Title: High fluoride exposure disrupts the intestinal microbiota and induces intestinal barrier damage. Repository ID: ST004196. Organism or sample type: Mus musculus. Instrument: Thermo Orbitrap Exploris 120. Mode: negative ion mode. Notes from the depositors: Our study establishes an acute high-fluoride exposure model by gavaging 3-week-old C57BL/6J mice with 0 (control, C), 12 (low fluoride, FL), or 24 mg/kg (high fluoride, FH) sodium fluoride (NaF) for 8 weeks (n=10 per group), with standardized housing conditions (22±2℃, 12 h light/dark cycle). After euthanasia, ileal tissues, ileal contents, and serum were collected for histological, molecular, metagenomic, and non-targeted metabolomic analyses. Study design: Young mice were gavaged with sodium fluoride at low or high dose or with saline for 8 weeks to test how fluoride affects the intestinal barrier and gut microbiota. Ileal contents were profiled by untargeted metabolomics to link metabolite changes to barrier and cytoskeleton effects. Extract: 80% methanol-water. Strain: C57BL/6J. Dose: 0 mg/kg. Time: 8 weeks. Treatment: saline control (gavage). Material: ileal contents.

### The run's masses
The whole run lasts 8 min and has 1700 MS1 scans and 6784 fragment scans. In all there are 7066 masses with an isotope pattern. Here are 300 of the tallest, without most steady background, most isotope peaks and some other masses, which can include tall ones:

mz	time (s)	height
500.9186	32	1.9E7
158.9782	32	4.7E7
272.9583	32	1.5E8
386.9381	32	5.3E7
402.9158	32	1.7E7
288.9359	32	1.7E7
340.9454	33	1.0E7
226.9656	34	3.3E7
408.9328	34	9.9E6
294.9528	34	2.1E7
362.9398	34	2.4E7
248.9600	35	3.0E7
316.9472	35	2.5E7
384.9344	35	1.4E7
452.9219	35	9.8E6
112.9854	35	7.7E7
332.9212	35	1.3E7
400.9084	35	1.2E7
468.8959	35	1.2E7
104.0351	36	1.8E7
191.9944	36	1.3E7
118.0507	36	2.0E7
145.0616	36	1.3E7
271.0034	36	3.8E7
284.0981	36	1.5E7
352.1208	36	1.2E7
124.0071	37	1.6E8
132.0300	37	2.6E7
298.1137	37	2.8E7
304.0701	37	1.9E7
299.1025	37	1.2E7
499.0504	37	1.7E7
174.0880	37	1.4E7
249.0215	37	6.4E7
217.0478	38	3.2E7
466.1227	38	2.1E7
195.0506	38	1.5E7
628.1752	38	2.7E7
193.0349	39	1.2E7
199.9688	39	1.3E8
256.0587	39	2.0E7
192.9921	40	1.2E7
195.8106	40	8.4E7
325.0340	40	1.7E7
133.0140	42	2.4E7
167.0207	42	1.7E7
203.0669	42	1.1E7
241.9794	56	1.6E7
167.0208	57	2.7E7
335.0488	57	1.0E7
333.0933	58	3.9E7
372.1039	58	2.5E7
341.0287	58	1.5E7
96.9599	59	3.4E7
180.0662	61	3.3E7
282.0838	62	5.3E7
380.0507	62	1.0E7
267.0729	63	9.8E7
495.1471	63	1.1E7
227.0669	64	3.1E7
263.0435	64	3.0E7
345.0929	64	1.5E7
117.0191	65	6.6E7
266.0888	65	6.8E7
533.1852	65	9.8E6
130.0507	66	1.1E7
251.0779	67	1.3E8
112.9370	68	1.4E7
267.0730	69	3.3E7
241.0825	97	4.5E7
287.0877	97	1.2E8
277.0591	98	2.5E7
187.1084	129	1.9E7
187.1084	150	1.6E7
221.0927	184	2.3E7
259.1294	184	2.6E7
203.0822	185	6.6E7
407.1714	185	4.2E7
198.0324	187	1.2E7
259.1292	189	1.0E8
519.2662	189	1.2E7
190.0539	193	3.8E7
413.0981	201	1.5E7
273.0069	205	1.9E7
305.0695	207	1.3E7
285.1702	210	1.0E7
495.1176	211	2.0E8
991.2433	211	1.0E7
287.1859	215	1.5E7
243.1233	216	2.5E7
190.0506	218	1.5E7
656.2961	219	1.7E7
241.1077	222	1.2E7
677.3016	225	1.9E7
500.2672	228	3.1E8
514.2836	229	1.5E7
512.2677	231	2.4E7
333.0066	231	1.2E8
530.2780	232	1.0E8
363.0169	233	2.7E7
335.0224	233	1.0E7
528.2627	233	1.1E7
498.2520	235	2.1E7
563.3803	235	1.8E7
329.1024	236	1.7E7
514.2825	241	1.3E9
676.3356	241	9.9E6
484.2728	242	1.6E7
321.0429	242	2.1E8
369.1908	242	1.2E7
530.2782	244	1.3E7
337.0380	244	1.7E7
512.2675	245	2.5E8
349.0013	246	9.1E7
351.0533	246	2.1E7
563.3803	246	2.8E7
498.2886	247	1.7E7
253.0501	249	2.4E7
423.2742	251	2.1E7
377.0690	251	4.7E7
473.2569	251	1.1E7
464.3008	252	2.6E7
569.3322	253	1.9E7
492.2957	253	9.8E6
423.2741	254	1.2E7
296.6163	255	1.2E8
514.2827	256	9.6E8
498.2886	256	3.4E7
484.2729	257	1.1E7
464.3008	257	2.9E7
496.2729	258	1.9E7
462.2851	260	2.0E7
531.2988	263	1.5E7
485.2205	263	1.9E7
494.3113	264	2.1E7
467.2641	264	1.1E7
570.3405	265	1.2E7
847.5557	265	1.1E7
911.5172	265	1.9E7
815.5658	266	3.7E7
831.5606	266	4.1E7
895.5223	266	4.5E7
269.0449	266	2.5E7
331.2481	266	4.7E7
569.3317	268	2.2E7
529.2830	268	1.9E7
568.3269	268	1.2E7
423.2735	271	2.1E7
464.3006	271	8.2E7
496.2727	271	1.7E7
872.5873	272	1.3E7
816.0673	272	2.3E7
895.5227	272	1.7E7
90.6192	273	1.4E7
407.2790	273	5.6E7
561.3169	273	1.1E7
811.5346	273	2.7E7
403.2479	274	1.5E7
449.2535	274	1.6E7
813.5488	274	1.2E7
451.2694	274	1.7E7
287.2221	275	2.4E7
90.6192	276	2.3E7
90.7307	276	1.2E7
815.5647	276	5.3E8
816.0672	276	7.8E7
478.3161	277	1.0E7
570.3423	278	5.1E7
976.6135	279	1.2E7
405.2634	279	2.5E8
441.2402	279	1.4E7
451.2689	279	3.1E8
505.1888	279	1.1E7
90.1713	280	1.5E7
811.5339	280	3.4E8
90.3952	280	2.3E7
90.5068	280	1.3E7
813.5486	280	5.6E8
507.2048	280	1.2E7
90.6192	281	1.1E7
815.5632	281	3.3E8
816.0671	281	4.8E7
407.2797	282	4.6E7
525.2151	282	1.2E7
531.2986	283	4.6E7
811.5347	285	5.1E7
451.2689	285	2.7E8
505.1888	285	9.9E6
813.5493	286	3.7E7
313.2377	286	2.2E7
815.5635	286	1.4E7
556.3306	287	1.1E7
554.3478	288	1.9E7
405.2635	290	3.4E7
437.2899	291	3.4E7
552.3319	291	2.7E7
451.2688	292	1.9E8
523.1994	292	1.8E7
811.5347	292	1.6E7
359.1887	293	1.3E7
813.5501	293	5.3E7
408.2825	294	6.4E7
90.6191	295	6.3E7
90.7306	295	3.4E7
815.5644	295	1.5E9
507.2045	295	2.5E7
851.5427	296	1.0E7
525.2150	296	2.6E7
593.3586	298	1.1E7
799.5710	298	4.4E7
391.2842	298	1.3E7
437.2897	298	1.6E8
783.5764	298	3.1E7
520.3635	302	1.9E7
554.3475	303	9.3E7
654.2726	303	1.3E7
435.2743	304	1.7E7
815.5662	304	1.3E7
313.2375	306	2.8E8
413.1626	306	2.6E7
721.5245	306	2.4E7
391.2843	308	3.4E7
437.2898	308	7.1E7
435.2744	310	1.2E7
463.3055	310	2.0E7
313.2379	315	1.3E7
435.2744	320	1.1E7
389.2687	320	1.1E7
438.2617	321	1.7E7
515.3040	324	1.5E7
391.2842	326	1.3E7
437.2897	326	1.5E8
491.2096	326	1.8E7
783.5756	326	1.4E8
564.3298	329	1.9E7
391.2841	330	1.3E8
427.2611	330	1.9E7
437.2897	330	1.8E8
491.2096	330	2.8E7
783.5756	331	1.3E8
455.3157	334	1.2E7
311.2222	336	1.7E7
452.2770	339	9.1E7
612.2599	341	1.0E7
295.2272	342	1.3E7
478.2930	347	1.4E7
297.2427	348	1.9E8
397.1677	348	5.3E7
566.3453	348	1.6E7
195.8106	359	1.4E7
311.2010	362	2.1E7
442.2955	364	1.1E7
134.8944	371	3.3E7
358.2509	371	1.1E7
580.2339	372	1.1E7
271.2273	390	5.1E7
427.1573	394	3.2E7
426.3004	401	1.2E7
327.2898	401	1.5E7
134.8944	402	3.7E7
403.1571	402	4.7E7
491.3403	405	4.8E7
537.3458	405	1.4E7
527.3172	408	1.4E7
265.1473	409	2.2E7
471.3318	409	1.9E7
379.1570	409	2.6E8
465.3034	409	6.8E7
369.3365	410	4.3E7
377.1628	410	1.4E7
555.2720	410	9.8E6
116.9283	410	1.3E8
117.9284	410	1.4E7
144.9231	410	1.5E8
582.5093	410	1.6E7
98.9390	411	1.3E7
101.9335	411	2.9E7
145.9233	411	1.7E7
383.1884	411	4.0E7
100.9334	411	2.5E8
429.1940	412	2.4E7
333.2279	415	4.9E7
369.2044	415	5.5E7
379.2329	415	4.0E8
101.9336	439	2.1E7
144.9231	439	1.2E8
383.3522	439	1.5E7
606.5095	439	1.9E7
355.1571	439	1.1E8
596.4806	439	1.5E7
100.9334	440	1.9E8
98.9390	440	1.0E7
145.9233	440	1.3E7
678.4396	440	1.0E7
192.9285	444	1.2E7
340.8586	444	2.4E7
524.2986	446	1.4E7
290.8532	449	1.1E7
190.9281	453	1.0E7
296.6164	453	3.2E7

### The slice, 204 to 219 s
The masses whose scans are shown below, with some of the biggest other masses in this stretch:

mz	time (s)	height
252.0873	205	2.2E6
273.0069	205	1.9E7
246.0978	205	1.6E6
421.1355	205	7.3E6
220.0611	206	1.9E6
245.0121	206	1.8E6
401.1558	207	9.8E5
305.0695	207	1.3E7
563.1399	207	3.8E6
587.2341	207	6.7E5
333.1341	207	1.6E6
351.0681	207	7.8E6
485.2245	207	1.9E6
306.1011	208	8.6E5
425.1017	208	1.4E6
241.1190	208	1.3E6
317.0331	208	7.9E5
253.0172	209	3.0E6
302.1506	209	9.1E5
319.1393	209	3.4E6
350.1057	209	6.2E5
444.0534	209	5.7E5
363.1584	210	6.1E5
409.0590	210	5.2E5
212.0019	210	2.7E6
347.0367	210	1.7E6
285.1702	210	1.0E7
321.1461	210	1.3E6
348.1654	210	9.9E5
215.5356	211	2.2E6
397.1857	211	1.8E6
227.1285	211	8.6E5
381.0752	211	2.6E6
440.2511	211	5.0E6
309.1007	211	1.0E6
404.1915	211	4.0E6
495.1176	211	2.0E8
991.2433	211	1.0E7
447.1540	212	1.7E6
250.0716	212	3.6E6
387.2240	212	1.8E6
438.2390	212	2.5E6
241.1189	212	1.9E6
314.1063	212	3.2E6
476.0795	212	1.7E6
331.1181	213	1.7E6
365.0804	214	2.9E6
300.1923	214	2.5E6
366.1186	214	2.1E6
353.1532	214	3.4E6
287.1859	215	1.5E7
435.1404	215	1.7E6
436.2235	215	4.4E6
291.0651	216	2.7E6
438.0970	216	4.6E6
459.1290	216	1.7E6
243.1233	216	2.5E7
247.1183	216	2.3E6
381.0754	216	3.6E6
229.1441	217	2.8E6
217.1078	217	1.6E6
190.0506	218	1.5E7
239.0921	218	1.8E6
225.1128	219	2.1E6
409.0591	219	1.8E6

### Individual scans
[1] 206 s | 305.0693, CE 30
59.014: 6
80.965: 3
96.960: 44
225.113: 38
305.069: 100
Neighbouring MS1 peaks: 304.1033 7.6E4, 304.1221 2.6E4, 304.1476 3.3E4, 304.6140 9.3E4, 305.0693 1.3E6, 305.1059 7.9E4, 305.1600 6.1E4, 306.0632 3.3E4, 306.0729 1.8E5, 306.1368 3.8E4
C12H17O7S-; most likely C12H18O7S as [M-H]-. No structure assigned.

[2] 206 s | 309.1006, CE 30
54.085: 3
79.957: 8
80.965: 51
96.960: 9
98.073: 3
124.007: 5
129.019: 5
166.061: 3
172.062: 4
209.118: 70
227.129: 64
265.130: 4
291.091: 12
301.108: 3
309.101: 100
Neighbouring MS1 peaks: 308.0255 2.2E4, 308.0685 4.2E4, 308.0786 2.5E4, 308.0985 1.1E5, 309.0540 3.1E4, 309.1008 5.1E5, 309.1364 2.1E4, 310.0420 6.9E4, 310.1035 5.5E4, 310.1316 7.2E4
Composition C12H21O7S-; not identified further.

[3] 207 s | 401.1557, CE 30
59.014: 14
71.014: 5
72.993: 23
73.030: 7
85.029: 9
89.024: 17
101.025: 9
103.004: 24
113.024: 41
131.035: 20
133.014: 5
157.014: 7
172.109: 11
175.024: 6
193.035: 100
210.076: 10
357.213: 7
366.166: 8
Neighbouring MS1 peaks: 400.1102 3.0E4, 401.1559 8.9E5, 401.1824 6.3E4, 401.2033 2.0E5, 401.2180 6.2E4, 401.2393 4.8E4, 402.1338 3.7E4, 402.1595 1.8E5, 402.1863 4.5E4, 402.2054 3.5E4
Formula candidates: C17H25N2O9- 0.86. The first would be C17H26N2O9 as [M-H]-. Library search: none.

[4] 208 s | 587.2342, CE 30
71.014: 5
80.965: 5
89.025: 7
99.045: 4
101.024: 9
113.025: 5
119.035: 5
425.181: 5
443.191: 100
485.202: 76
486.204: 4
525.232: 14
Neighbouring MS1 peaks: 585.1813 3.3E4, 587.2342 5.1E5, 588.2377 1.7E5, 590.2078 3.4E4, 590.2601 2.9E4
C27H39O14-; most likely C27H40O14 as [M-H]-. No structure assigned. Likely class: Saccharolipids.

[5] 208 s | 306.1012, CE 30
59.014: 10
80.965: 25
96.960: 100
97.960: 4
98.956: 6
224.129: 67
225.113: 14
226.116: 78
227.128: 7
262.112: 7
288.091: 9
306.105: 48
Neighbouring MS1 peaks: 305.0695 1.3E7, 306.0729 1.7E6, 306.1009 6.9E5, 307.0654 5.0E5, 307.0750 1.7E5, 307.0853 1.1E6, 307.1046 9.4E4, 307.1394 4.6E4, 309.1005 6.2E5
Composition C12H20NO6S-; not identified further. A better scan would help confirm this. The spectrum may be mixed.

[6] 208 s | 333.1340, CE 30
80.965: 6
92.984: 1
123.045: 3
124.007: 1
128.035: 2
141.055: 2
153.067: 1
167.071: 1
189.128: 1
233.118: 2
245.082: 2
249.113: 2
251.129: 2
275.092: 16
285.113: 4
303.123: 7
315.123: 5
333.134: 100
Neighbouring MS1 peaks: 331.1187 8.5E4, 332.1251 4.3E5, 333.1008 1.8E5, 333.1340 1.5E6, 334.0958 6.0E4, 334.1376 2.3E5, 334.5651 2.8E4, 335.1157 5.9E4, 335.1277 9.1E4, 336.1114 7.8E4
Neutral losses: H2O to 315.123, CH2O to 303.123. Best ion formula, uncertain: C18H21O6-.

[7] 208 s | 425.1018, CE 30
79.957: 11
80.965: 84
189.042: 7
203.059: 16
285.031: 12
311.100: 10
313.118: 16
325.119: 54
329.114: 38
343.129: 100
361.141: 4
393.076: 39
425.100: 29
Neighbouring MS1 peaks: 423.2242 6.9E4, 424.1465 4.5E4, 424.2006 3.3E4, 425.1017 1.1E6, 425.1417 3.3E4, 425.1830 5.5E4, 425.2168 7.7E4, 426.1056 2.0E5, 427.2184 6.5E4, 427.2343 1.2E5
C18H21N2O8S-; most likely C18H22N2O8S as [M-H]-. No structure assigned.

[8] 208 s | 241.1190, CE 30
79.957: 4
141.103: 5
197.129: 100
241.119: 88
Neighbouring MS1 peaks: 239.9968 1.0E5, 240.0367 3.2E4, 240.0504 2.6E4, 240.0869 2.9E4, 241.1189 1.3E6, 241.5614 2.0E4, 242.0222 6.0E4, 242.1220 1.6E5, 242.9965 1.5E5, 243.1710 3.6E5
Composition C11H17N2O4-; not identified further.

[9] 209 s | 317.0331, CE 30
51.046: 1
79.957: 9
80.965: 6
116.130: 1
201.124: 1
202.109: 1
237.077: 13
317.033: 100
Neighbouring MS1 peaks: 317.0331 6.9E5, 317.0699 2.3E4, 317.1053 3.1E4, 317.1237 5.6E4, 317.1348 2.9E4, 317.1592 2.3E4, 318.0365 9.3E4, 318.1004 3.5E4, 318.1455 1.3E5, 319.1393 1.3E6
Neutral losses: SO3 to 237.077. Best ion formula, uncertain: C12H13O8S-.

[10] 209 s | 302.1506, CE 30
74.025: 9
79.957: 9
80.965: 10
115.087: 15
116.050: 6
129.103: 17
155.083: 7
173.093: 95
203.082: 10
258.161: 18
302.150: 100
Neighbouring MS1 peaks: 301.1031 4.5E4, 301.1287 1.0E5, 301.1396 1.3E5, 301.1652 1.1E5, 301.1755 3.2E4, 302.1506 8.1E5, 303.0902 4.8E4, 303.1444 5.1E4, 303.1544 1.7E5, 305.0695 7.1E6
Neutral losses: CO2 to 258.161. [M-H]- of C16H21N3O3; probably Val-trp, CC(C)C(N)C(=O)NC(Cc1c[nH]c2ccccc12)C(=O)O or a near isomer.

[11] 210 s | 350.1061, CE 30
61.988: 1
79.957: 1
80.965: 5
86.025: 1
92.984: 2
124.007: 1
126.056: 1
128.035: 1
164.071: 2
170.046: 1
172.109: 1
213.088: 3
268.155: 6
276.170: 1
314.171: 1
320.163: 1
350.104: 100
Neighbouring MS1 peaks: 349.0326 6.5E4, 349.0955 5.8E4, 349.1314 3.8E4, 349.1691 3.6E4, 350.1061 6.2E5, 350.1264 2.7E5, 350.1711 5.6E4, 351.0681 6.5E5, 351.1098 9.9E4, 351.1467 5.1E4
No formula scored well. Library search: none.

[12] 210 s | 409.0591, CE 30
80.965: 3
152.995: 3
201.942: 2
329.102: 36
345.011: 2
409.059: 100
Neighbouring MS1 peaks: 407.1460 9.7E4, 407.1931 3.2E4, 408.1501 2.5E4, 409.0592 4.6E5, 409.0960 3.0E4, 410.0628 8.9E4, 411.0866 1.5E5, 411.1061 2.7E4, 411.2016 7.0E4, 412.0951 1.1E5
C18H17O9S-; most likely C18H18O9S as [M-H]-. No structure assigned.

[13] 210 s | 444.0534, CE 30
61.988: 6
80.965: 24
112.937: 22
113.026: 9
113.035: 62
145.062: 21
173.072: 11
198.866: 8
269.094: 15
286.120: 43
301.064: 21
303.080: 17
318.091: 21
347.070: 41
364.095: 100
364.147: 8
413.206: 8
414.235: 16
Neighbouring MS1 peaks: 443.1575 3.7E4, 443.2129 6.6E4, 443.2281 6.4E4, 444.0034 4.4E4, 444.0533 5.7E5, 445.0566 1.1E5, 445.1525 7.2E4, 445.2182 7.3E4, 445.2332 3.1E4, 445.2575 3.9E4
Formula candidates: C16H18N3O8S2- 0.63. The first would be C16H19N3O8S2 as [M-H]-. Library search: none.

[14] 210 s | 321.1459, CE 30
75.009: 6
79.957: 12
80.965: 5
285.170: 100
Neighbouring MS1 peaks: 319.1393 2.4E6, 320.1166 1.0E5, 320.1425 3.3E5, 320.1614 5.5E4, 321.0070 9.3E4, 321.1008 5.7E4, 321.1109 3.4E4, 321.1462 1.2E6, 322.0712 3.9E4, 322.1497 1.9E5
Neutral losses: HCl to 285.170. Best ion formula, uncertain: C15H26ClO5-. This ion alone may not settle the call.

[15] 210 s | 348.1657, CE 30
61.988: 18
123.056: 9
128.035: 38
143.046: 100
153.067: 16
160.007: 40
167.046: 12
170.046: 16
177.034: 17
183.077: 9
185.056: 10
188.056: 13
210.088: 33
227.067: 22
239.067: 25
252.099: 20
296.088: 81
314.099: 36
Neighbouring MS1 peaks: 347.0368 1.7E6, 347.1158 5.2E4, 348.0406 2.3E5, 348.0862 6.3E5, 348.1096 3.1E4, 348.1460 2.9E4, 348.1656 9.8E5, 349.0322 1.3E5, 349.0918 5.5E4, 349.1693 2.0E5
Elutes with scan 14, and together they fit one molecule, C15H26O5, as [M+Cl]- there and [M+NO3]- here. Without that clue: No formula scored well. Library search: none.

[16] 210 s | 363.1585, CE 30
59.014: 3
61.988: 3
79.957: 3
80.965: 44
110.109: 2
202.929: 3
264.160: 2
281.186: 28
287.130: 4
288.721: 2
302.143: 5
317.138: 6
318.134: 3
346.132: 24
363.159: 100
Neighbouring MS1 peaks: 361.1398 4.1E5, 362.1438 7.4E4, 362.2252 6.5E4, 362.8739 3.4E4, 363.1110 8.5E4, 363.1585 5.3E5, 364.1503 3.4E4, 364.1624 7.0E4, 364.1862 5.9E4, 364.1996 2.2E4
Neutral losses: NH3 to 346.132. Formula candidates: C15H27N2O6S- 0.79. The first would be C15H28N2O6S as [M-H]-. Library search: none.

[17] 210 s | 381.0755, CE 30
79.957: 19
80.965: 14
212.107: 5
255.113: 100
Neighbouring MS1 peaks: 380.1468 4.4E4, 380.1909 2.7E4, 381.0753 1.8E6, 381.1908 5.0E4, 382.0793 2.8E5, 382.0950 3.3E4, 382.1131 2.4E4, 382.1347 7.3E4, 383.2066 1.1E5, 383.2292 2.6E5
Ion C16H17N2O7S-; neutral C16H18N2O7S, RDBE 9; structure open.

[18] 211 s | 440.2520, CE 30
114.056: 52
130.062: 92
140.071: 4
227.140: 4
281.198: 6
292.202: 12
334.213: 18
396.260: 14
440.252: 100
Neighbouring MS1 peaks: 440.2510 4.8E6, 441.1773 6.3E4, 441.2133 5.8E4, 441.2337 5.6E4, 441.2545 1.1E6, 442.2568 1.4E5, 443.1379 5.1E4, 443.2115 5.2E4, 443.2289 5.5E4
C20H34N5O6-; most likely C20H35N5O6 as [M-H]-. No structure assigned. A better scan would help confirm this.

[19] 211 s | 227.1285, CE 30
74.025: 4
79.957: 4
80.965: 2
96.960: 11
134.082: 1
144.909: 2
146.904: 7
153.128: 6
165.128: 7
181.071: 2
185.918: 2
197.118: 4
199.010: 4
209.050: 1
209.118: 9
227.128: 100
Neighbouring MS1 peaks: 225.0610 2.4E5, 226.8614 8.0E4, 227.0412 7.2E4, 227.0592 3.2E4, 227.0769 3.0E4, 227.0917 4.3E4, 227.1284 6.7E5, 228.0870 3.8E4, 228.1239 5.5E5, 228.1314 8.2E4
Comes out with scan 2, whose fragments include this mass, so it may be a piece formed before the scan. From this scan alone: Neutral losses: H2O to 209.118, CH2O to 197.118, C2H2O3 to 153.128. Composition C12H19O4-; not identified further. Possibly formed in the source.

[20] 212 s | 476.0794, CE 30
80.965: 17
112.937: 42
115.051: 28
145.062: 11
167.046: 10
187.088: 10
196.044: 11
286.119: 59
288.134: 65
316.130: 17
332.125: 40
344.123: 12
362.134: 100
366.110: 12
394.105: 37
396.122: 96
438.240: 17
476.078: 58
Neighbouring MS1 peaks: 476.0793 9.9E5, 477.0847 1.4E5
Neutral losses: SO3 to 396.122. Formula candidates: C17H22N3O9S2- 0.12. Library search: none.

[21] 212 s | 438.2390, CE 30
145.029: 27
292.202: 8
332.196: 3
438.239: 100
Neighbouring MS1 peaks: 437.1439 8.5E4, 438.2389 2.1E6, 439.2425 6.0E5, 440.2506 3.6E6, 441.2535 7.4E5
Best ion formula, uncertain: C25H32N3O4-.

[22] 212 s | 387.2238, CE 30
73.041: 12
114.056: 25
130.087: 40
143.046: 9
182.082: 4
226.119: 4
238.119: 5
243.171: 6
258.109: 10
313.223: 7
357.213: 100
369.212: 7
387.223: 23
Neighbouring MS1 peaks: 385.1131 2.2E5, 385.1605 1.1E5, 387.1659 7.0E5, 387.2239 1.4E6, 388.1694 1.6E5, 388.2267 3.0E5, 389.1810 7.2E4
Neutral losses: CH2O to 357.213. C17H31N4O6-; most likely C17H32N4O6 as [M-H]-. No structure assigned.

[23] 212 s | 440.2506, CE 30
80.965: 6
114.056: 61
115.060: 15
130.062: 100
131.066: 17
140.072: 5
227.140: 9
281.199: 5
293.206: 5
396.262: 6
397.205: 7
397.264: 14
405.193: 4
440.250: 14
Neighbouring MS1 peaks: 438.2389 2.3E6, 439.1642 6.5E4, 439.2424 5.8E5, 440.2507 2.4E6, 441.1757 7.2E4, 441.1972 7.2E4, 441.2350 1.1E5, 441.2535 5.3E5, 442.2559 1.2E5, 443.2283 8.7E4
C20H34N5O6-; most likely C20H35N5O6 as [M-H]-. No structure assigned.

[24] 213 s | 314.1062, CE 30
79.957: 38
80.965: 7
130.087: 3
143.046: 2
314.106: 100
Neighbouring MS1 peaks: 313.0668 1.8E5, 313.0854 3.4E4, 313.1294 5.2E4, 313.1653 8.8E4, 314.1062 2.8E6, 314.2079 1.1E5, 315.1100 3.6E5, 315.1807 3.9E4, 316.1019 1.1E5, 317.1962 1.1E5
Best ion formula, uncertain: C14H20NO5S-.

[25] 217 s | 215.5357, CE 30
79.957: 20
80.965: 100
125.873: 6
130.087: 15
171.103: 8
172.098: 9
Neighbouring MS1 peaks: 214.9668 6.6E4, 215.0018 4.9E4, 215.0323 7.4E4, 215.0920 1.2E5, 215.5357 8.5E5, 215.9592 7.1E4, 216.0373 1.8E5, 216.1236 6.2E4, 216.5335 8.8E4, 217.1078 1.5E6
No formula scored well. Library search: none.

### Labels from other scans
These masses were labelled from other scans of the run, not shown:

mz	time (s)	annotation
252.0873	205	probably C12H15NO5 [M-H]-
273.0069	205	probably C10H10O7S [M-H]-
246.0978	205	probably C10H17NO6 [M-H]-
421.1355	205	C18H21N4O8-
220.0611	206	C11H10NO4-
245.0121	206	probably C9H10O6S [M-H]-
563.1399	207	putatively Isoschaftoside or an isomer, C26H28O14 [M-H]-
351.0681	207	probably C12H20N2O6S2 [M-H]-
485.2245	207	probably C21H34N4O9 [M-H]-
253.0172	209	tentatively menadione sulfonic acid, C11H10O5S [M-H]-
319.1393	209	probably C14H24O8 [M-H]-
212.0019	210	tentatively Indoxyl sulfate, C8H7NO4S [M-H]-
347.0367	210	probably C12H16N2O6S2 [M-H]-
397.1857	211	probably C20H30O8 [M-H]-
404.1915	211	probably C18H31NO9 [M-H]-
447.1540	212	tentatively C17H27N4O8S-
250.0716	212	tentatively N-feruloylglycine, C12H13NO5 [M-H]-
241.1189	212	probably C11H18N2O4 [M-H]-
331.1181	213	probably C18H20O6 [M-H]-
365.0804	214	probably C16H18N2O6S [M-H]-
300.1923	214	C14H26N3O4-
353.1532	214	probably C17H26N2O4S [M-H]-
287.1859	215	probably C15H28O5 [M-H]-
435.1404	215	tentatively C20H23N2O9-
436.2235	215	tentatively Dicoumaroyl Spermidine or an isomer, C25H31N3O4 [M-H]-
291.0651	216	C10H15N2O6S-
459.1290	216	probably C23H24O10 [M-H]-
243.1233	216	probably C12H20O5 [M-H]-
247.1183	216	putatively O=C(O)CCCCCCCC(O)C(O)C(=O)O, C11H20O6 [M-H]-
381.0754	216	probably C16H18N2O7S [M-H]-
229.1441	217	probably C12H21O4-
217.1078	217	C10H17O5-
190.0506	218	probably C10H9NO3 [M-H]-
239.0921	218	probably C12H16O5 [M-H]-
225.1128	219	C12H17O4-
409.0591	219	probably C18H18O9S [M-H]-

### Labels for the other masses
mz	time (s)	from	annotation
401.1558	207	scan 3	unknown
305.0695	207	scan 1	probably C12H18O7S [M-H]-
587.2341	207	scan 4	probably C27H40O14 [M-H]-
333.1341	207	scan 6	tentatively C18H21O6-
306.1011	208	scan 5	probably C12H20NO6S- (the spectrum may be mixed)
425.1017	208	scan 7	probably C18H22N2O8S [M-H]-
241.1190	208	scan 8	C11H17N2O4-
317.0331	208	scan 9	tentatively C12H13O8S-
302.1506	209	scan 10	likely Val-trp or an isomer, C16H21N3O3 [M-H]-
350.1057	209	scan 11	unknown
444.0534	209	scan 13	unknown
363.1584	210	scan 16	unknown
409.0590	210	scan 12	probably C18H18O9S [M-H]-
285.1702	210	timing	probably [M-H]- of the molecule that gives 321.1461 (tentatively C15H26O5)
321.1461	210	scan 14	tentatively C15H26ClO5-, which with 285.1702 and 348.1654 fits [M+Cl]- of C15H26O5
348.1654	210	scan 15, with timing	probably [M+NO3]- of the molecule that gives 321.1461 (tentatively C15H26O5)
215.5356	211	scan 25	unknown
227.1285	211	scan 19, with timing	C12H19O4-, probably an in-source fragment of the molecule that gives 309.1007 (C12H21O7S-)
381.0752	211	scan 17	C16H17N2O7S-
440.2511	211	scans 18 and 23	probably C20H35N5O6 [M-H]-
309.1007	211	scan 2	C12H21O7S-
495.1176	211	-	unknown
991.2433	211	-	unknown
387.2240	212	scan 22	probably C17H32N4O6 [M-H]-
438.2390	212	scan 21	tentatively C25H32N3O4-
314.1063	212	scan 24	tentatively C14H20NO5S-
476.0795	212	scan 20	unknown
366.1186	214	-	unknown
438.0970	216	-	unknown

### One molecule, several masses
- At 210 s, 3 masses probably come from one molecule, C15H26O5: 321.1461 [M+Cl]-, 285.1702 [M-H]- and 348.1654 [M+NO3]-.